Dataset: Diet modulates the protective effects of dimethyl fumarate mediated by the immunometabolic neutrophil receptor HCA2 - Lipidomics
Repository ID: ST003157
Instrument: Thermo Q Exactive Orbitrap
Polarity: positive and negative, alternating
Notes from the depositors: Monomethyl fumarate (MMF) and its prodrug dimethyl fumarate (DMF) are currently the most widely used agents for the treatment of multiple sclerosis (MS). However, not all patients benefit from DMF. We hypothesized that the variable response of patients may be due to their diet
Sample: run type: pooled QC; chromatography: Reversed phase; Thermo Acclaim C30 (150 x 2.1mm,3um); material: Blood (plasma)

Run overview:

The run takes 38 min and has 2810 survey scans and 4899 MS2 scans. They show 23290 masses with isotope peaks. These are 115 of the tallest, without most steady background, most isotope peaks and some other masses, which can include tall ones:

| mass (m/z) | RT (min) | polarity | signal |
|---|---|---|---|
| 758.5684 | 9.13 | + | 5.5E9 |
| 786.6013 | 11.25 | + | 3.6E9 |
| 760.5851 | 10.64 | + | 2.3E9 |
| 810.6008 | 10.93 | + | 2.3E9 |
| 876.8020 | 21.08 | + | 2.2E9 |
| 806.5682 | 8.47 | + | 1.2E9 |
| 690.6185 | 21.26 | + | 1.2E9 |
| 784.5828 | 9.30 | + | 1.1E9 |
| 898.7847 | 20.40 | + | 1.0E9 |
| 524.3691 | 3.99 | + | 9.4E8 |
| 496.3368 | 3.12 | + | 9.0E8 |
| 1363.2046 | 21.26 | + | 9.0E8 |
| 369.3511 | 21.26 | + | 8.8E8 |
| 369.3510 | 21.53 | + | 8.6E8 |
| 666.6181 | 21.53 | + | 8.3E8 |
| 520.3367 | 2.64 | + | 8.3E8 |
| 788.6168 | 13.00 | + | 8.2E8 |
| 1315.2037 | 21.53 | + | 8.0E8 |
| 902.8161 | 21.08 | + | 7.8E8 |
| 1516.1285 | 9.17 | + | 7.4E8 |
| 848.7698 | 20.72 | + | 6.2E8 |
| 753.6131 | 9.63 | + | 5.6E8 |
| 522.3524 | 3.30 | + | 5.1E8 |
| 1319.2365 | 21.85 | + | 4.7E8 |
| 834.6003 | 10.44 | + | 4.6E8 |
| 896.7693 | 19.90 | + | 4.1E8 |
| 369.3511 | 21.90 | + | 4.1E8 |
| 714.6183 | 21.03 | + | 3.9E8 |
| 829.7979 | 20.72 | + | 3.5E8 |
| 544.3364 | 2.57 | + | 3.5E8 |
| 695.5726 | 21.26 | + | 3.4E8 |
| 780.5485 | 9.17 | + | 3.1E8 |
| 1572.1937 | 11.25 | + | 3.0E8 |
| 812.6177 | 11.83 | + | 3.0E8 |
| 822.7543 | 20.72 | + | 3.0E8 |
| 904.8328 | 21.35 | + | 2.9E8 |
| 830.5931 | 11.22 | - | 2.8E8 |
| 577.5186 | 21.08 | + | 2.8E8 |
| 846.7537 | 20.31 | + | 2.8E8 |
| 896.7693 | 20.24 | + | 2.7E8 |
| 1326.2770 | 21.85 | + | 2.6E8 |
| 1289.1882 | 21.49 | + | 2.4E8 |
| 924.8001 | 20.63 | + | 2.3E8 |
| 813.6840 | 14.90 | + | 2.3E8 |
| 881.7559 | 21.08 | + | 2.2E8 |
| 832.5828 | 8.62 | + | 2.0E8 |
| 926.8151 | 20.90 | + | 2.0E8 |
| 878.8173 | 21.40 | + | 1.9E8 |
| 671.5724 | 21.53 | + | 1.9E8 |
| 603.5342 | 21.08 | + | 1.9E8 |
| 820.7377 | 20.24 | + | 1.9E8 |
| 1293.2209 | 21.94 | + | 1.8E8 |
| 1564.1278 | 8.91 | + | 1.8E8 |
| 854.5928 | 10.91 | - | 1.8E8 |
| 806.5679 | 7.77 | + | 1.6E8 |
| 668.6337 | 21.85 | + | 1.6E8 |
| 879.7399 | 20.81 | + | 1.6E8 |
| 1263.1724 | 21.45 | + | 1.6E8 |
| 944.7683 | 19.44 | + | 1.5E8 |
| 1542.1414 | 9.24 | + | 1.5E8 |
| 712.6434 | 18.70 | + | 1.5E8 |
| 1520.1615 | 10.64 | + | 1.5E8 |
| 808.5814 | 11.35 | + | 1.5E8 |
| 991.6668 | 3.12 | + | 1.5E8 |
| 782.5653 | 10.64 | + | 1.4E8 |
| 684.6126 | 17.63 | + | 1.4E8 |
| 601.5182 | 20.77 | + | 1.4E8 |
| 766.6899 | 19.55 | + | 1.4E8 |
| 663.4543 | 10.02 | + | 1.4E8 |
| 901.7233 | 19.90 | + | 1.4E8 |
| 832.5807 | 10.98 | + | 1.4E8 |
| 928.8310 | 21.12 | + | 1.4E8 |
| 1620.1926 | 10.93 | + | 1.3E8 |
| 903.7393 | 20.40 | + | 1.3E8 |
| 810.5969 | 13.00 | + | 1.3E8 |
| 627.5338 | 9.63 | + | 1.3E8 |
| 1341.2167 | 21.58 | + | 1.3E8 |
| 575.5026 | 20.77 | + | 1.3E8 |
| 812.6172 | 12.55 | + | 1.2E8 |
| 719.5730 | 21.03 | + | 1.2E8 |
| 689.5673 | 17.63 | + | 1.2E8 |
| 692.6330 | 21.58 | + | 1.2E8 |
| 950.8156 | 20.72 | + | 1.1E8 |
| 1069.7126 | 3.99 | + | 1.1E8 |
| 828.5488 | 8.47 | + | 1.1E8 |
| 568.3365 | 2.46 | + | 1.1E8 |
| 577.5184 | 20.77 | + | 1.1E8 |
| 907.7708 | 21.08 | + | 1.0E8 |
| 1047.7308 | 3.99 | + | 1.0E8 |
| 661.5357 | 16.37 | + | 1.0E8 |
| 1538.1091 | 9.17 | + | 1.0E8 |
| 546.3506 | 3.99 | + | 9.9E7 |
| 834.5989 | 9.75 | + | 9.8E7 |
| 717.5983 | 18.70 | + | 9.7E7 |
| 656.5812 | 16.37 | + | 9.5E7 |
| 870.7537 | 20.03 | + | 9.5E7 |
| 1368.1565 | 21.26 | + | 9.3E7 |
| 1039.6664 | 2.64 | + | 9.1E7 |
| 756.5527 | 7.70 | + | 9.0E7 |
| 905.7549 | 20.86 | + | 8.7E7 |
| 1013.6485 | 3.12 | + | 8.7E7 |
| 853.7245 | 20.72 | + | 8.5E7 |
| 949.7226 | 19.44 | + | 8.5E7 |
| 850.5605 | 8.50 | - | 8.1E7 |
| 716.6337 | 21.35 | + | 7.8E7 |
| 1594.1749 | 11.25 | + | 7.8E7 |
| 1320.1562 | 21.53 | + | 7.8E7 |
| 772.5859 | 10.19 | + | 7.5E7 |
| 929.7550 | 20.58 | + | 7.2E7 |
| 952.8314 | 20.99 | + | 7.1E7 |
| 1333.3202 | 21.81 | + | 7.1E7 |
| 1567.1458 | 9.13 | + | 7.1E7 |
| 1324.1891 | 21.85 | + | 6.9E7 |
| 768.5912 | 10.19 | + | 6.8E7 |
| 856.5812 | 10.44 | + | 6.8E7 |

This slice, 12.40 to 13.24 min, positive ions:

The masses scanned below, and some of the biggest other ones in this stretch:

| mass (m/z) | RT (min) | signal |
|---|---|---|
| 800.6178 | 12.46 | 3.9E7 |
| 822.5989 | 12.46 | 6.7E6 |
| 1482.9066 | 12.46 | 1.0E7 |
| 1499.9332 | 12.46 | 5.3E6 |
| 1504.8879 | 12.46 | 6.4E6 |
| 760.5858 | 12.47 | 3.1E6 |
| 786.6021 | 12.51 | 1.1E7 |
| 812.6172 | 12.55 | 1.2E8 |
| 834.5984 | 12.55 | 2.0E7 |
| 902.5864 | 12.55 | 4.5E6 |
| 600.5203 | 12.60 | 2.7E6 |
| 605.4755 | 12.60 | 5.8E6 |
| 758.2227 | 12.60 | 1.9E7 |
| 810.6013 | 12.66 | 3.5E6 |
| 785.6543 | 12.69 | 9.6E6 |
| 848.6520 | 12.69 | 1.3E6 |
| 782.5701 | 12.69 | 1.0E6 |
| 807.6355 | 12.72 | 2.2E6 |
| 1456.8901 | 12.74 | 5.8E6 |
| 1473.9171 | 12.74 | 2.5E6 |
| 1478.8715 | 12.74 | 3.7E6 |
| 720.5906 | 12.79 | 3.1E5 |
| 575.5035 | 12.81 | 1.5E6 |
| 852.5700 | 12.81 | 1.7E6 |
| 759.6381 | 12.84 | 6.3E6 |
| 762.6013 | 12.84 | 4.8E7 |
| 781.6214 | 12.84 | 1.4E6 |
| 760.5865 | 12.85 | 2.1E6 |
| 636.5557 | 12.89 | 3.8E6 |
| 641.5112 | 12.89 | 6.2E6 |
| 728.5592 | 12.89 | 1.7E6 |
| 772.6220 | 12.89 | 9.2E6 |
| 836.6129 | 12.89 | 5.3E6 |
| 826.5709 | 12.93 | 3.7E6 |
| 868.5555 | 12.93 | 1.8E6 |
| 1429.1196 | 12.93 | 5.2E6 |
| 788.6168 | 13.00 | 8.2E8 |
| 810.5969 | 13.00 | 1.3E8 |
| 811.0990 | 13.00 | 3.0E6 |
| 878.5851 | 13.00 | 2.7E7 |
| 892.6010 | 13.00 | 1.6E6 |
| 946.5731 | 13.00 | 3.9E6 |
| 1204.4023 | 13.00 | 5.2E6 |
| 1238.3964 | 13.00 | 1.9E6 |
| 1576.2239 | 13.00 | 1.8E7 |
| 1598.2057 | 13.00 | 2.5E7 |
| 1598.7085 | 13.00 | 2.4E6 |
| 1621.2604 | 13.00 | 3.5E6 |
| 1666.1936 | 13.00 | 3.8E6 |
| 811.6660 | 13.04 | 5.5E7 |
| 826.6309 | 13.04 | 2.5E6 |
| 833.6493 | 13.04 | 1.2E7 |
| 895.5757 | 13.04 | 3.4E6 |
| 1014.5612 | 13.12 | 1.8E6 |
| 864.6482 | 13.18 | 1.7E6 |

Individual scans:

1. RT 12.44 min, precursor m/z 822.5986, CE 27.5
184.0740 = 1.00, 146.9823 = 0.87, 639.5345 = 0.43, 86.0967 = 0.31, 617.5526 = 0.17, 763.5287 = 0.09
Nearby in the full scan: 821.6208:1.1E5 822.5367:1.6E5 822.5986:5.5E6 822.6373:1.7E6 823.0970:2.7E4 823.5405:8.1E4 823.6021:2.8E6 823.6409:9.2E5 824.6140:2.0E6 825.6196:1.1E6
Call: Ion formula C45H86NNaO8P+; adduct and structure open. Likely class: Glycerophospholipids. This ion alone may not settle the call.
Assigned peaks:
m/z 86.0967 C5H12N+
m/z 146.9823 C2H5NaO4P+
m/z 763.5287 C42H77NaO8P+ (loss of C3H9N)

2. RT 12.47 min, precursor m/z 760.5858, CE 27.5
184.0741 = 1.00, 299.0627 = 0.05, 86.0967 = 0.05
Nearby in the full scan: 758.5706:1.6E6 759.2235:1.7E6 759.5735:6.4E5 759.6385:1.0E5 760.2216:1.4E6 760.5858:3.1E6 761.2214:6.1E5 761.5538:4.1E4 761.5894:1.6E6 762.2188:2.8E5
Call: Fragments are those of a phosphatidylcholine. Mass fits PC 34:1, C42H82NO8P, as [M+H]+.
Assigned peaks:
m/z 86.0967 C5H12N+
m/z 184.0741 C5H15NO4P+

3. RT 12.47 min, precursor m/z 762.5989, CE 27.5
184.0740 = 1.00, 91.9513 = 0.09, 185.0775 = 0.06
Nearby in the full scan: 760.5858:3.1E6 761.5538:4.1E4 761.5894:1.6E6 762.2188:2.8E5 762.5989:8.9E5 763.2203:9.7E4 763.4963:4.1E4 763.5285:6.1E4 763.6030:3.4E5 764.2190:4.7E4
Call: PC 34:0, C42H84NO8P, [M+H]+; phosphatidylcholine by its class-specific fragments.
Assigned peaks:
m/z 184.0740 C5H15NO4P+

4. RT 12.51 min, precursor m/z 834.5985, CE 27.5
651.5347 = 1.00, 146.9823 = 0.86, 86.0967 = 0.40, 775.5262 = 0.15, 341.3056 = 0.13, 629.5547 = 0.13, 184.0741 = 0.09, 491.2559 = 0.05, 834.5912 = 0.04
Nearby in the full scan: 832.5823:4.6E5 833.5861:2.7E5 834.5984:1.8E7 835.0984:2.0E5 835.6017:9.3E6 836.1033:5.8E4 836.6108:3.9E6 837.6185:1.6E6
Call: Ion formula C46H86NNaO8P+; adduct and structure open. Likely class: Glycerophospholipids.
Assigned peaks:
m/z 86.0967 C5H12N+
m/z 146.9823 C2H5NaO4P+
m/z 341.3056 C21H41O3+
m/z 491.2559 C25H41NaO6P+
m/z 775.5262 C43H77NaO8P+ (loss of C3H9N)
m/z 834.5912 C46H86NNaO8P+ (precursor)

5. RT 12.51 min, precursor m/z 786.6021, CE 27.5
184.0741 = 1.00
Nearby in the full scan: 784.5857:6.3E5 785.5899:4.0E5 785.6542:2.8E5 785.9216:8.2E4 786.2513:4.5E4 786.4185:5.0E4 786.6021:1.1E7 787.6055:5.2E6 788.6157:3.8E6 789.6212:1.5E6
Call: Ion formula C44H85NO8P+; adduct and structure open. Likely class: Glycerophospholipids.
Assigned peaks:
m/z 184.0741 C5H15NO4P+

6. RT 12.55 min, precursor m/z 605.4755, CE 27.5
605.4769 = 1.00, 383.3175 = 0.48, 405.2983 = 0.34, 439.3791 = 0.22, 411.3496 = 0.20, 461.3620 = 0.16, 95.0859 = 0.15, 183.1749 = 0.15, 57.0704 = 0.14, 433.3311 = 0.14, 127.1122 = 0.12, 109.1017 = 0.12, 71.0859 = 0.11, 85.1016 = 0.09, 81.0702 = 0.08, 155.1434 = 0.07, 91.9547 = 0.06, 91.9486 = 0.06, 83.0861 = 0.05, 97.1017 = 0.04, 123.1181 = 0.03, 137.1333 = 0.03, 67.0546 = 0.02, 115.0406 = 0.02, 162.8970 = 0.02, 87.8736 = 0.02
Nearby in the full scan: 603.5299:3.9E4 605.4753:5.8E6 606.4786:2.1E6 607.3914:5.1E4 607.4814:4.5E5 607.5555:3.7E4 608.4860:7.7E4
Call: Likely formula C35H66O6 ([M+Na]+, ion C35H66NaO6+).
Assigned peaks:
m/z 57.0704 C4H9+
m/z 67.0546 C5H7+
m/z 71.0859 C5H11+
m/z 81.0702 C6H9+
m/z 83.0861 C6H11+
m/z 85.1016 C6H13+
m/z 95.0859 C7H11+
m/z 97.1017 C7H13+
m/z 109.1017 C8H13+
m/z 115.0406 C5H7O3+
m/z 123.1181 C9H15+
m/z 127.1122 C8H15O+
m/z 137.1333 C10H17+
m/z 155.1434 C10H19O+
m/z 183.1749 C12H23O+
m/z 405.2983 C23H42NaO4+
m/z 411.3496 C25H47O4+ (loss of C10H19NaO2)
m/z 433.3311 C25H46NaO4+ (loss of C10H20O2)
m/z 461.3620 C27H50NaO4+ (loss of C8H16O2)
m/z 605.4769 C35H66NaO6+ (precursor)

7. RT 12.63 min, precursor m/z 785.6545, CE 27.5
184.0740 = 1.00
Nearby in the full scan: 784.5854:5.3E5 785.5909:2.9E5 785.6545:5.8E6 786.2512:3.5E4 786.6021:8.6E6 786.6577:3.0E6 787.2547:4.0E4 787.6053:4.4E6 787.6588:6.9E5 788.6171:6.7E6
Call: [M+H]+ of SM 40:2;O2, C45H89N2O6P (rule-based lipid annotation).
Assigned peaks:
m/z 184.0740 C5H15NO4P+

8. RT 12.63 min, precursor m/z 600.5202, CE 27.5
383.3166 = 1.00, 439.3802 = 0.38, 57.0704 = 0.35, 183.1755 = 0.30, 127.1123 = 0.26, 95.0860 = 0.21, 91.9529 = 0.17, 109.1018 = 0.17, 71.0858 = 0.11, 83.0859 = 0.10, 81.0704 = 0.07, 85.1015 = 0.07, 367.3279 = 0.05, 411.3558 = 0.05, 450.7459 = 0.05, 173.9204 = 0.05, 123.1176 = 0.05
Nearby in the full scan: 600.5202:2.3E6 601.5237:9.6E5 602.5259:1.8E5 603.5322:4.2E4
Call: Elutes with scan 6, and the two masses fit one molecule, C35H66O6, as [M+Na]+ there and [M+NH4]+ here. [M+NH4]+ of TG 32:0, C35H66O6 (rule-based lipid annotation). Only the total of carbons and double bonds is known.
Assigned peaks:
m/z 57.0704 C4H9+
m/z 71.0858 C5H11+
m/z 81.0704 C6H9+
m/z 83.0859 C6H11+
m/z 85.1015 C6H13+
m/z 95.0860 C7H11+
m/z 109.1018 C8H13+
m/z 123.1176 C9H15+
m/z 127.1123 C8H15O+
m/z 183.1755 C12H23O+
m/z 383.3166 C23H43O4+
m/z 439.3802 C27H51O4+ (loss of C8H19NO2)

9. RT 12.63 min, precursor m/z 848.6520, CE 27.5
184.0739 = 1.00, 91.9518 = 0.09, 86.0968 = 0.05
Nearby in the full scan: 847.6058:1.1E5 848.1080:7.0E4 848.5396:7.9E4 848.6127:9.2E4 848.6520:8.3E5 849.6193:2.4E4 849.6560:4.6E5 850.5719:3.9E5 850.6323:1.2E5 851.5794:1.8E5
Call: ether phosphatidylcholine; PC O-42:6; C50H90NO7P; [M+H]+. Only the total of carbons and double bonds is known.
Assigned peaks:
m/z 86.0968 C5H12N+
m/z 184.0739 C5H15NO4P+

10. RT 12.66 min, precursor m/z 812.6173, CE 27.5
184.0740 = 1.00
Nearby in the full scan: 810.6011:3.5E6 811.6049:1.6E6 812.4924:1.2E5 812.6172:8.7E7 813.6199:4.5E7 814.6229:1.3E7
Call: [M+H]+ of PC 38:3, C46H86NO8P.
Assigned peaks:
m/z 184.0740 C5H15NO4P+

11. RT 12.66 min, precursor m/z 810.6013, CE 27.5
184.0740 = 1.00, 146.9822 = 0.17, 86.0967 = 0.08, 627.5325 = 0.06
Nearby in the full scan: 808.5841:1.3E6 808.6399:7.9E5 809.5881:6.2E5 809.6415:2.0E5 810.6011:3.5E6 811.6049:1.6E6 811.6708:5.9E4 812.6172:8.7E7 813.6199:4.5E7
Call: Ion formula C44H86NNaO8P+; adduct and structure open.
Assigned peaks:
m/z 86.0967 C5H12N+
m/z 146.9822 C2H5NaO4P+

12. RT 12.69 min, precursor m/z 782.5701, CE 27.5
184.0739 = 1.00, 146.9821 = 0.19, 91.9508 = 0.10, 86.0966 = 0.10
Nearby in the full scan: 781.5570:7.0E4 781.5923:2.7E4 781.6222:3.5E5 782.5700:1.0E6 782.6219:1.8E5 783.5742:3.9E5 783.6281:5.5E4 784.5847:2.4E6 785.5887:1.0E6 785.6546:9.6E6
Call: Ion formula C42H82NNaO8P+; adduct and structure open.
Assigned peaks:
m/z 86.0966 C5H12N+
m/z 146.9821 C2H5NaO4P+

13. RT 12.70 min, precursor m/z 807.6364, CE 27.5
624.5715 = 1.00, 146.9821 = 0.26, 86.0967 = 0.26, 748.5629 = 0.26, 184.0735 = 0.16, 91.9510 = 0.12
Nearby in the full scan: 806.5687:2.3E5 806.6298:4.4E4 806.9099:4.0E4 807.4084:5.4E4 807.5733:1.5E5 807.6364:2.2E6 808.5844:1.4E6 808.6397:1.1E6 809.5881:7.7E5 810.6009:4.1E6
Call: Elutes with scan 7, and together they fit one molecule, C45H89N2O6P, as [M+H]+ there and [M+Na]+ here. Tentatively the lipid SM 40:2;O2 (C45H89N2O6P, [M+Na]+).
Assigned peaks:
m/z 86.0967 C5H12N+
m/z 146.9821 C2H5NaO4P+
m/z 748.5629 C42H80NNaO6P+ (loss of C3H9N)

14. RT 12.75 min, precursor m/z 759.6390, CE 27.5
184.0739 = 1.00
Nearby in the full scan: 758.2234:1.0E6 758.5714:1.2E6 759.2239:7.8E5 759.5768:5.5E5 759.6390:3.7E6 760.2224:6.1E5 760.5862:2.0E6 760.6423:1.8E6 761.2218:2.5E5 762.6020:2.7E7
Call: sphingomyelin; SM 38:1;O2; C43H87N2O6P; [M+H]+.
Assigned peaks:
m/z 184.0739 C5H15NO4P+

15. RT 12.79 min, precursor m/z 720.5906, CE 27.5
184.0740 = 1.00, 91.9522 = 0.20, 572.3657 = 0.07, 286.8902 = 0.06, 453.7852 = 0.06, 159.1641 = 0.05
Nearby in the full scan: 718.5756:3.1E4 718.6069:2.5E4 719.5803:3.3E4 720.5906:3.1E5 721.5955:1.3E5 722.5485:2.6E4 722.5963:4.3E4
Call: Level 3: PC O-32:0 | C40H82NO7P | [M+H]+.
Assigned peaks:
m/z 184.0740 C5H15NO4P+

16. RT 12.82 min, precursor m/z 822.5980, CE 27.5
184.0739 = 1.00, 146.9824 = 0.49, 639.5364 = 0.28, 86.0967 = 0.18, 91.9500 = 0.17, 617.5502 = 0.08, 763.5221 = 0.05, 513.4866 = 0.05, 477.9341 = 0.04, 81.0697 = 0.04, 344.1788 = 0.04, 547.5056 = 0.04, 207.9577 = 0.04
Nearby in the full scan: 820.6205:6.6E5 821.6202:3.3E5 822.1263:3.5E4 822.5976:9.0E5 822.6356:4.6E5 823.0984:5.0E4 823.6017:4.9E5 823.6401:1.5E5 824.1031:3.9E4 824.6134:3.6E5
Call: Ion formula C45H86NNaO8P+; adduct and structure open. Likely class: Glycerophospholipids. This ion alone may not settle the call.
Assigned peaks:
m/z 81.0697 C6H9+
m/z 86.0967 C5H12N+
m/z 146.9824 C2H5NaO4P+
m/z 513.4866 C32H65O4+
m/z 763.5221 C42H77NaO8P+ (loss of C3H9N)

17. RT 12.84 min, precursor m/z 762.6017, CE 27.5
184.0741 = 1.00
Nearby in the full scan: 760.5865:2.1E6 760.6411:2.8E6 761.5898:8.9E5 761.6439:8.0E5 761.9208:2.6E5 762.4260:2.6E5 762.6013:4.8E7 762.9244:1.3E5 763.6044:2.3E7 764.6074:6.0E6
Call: [M+H]+ of PC 34:0, C42H84NO8P.
Assigned peaks:
m/z 184.0741 C5H15NO4P+

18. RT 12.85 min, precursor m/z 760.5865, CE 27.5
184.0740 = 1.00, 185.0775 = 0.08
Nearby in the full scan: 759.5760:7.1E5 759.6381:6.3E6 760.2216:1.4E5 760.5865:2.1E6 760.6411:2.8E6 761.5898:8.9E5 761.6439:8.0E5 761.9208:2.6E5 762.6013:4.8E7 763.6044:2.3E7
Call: [M+H]+ of PC 34:1, C42H82NO8P.
Assigned peaks:
m/z 184.0740 C5H15NO4P+

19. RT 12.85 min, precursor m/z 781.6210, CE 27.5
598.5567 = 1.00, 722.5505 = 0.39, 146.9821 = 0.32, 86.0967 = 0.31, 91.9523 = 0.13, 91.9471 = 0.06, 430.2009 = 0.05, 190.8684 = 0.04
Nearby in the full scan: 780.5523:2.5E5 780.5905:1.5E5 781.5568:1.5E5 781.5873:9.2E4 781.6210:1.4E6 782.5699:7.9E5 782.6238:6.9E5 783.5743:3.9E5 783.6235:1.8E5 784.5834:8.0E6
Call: Elutes with scan 14, and the two masses fit one molecule, C43H87N2O6P, as [M+H]+ there and [M+Na]+ here. The ion is then C43H87N2NaO6P+.
Assigned peaks:
m/z 86.0967 C5H12N+
m/z 146.9821 C2H5NaO4P+
m/z 722.5505 C40H78NNaO6P+ (loss of C3H9N)

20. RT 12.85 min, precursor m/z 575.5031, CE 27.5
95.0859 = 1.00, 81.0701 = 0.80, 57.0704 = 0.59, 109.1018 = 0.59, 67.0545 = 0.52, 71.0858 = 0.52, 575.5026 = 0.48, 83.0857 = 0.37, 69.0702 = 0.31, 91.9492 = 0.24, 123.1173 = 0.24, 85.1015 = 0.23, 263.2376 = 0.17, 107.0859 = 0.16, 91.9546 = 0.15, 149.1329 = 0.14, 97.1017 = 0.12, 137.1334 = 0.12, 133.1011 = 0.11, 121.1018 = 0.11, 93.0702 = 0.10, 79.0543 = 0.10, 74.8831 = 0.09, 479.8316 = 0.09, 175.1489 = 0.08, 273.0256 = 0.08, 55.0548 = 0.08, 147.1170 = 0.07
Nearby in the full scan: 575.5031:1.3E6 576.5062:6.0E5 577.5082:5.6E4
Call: Likely formula C37H68O5 ([M+H-H2O]+, ion C37H67O4+).
Assigned peaks:
m/z 55.0548 C4H7+
m/z 57.0704 C4H9+
m/z 67.0545 C5H7+
m/z 69.0702 C5H9+
m/z 71.0858 C5H11+
m/z 79.0543 C6H7+
m/z 81.0701 C6H9+
m/z 83.0857 C6H11+
m/z 85.1015 C6H13+
m/z 93.0702 C7H9+
m/z 95.0859 C7H11+
m/z 97.1017 C7H13+
m/z 107.0859 C8H11+
m/z 109.1018 C8H13+
m/z 121.1018 C9H13+
m/z 123.1173 C9H15+
m/z 133.1011 C10H13+
m/z 137.1334 C10H17+
m/z 147.1170 C11H15+
m/z 149.1329 C11H17+
m/z 175.1489 C13H19+
m/z 263.2376 C18H31O+
m/z 575.5026 C37H67O4+ (precursor)

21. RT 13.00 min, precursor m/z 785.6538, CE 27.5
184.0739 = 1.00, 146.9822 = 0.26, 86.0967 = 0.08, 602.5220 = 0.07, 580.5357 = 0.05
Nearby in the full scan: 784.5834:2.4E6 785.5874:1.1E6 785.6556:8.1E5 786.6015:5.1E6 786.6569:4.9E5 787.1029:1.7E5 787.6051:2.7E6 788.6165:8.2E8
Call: [M+H]+ of SM 40:2;O2, C45H89N2O6P.
Assigned peaks:
m/z 86.0967 C5H12N+
m/z 184.0739 C5H15NO4P+

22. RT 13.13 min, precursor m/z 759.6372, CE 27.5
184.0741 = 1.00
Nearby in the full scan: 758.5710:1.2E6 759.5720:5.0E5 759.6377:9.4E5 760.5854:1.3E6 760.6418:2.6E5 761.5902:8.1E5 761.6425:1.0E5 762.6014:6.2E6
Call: sphingomyelin; SM 38:1;O2; C43H87N2O6P; [M+H]+. Only the total of carbons and double bonds is known.
Assigned peaks:
m/z 184.0741 C5H15NO4P+

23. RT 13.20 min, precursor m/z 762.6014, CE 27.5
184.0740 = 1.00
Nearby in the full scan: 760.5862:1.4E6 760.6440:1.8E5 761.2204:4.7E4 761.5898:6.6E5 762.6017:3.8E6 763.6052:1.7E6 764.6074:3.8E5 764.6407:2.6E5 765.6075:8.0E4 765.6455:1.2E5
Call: [M+H]+ of PC 34:0, C42H84NO8P.
Assigned peaks:
m/z 184.0740 C5H15NO4P+

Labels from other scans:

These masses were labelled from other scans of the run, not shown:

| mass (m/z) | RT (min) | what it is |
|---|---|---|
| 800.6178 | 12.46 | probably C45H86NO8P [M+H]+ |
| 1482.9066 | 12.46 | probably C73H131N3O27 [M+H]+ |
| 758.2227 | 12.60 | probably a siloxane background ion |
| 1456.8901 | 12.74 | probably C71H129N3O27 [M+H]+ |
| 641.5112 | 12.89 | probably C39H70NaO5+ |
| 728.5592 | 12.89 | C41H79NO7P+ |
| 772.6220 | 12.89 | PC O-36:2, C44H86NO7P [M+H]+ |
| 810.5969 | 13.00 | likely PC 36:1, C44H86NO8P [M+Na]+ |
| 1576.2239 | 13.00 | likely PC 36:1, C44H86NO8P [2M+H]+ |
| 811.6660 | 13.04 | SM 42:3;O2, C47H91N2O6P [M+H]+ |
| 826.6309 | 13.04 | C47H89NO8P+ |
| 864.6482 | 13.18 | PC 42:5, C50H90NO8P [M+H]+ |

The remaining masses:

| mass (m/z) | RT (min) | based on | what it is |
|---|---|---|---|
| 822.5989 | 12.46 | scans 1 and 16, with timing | probably [M+Na]+ of the molecule that gives 800.6178 (C45H86NO8P) |
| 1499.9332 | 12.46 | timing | probably [M+NH4]+ of the molecule that gives 1482.9066 (C73H131N3O27) |
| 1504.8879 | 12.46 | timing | probably [M+Na]+ of the molecule that gives 1482.9066 (C73H131N3O27) |
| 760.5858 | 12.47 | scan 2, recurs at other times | PC 34:1, C42H82NO8P [M+H]+ (perhaps background, or a peak's tail) |
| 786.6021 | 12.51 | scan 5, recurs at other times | C44H85NO8P+ (perhaps background, or a peak's tail) |
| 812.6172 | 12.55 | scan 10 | PC 38:3, C46H86NO8P [M+H]+ |
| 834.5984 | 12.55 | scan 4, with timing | probably [M+Na]+ of the molecule that gives 812.6172 (PC 38:3) |
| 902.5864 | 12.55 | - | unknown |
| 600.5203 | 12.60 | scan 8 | TG 32:0, C35H66O6 [M+NH4]+ |
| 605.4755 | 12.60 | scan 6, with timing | probably [M+Na]+ of the molecule that gives 600.5203 (TG 32:0) |
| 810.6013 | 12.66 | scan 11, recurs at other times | C44H86NNaO8P+ (perhaps background, or a peak's tail) |
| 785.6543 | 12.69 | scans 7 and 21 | SM 40:2;O2, C45H89N2O6P [M+H]+ |
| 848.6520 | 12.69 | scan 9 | PC O-42:6, C50H90NO7P [M+H]+ |
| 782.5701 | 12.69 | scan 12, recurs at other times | C42H82NNaO8P+ (perhaps background, or a peak's tail) |
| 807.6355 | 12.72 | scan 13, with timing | probably [M+Na]+ of the molecule that gives 785.6543 (SM 40:2;O2) |
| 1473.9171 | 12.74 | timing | probably [M+NH4]+ of the molecule that gives 1456.8901 (C71H129N3O27) |
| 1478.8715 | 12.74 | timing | probably [M+Na]+ of the molecule that gives 1456.8901 (C71H129N3O27) |
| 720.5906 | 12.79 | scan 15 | PC O-32:0, C40H82NO7P [M+H]+ |
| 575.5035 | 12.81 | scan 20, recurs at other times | probably C37H68O5 [M+H-H2O]+ (perhaps background, or a peak's tail) |
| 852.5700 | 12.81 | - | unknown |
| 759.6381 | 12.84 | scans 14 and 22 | SM 38:1;O2, C43H87N2O6P [M+H]+ |
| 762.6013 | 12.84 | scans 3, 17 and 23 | PC 34:0, C42H84NO8P [M+H]+ |
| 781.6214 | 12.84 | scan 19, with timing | probably [M+Na]+ of the molecule that gives 759.6381 (SM 38:1;O2) |
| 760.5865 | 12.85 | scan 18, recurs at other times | PC 34:1, C42H82NO8P [M+H]+ (perhaps background, or a peak's tail) |
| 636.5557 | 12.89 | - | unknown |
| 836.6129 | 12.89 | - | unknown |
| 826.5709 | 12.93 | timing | probably [M+K]+ of the molecule that gives 810.5969 (likely PC 36:1) |
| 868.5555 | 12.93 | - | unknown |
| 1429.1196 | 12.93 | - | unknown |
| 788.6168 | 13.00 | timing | probably [M+H]+ of the molecule that gives 810.5969 (likely PC 36:1) |
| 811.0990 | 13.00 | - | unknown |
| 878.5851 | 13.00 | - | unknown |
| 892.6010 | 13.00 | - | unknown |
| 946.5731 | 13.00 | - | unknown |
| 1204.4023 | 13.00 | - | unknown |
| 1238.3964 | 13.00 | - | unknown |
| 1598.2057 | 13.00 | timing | probably [2M+Na]+ of the molecule that gives 810.5969 (likely PC 36:1) |
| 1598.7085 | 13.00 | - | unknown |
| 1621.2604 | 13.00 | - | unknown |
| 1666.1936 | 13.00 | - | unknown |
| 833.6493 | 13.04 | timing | probably [M+Na]+ of the molecule that gives 811.6660 (SM 42:3;O2) |
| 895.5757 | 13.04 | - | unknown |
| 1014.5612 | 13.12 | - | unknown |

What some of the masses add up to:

- At 12.46 min, 2 masses probably come from one molecule, C45H86NO8P: 800.6178 [M+H]+ and 822.5989 [M+Na]+.
- At 12.46 min, 3 masses probably come from one molecule, C73H131N3O27: 1482.9066 [M+H]+, 1504.8879 [M+Na]+ and 1499.9332 [M+NH4]+.
- At 12.55 min, 2 masses probably come from one molecule, PC 38:3 (C46H86NO8P): 812.6172 [M+H]+ and 834.5984 [M+Na]+.
- At 12.60 min, 2 masses probably come from one molecule, TG 32:0 (C35H66O6): 600.5203 [M+NH4]+ and 605.4755 [M+Na]+.
- At 12.69 min, 2 masses probably come from one molecule, SM 40:2;O2 (C45H89N2O6P): 785.6543 [M+H]+ and 807.6355 [M+Na]+.
- At 12.74 min, 3 masses probably come from one molecule, C71H129N3O27: 1456.8901 [M+H]+, 1478.8715 [M+Na]+ and 1473.9171 [M+NH4]+.
- At 12.84 min, 2 masses probably come from one molecule, SM 38:1;O2 (C43H87N2O6P): 759.6381 [M+H]+ and 781.6214 [M+Na]+.
- At 13.00 min, 4 masses probably come from one molecule, likely PC 36:1 (C44H86NO8P): 810.5969 [M+Na]+, 788.6168 [M+H]+, 826.5709 [M+K]+ and 1598.2057 [2M+Na]+.
- At 13.04 min, 2 masses probably come from one molecule, SM 42:3;O2 (C47H91N2O6P): 811.6660 [M+H]+ and 833.6493 [M+Na]+.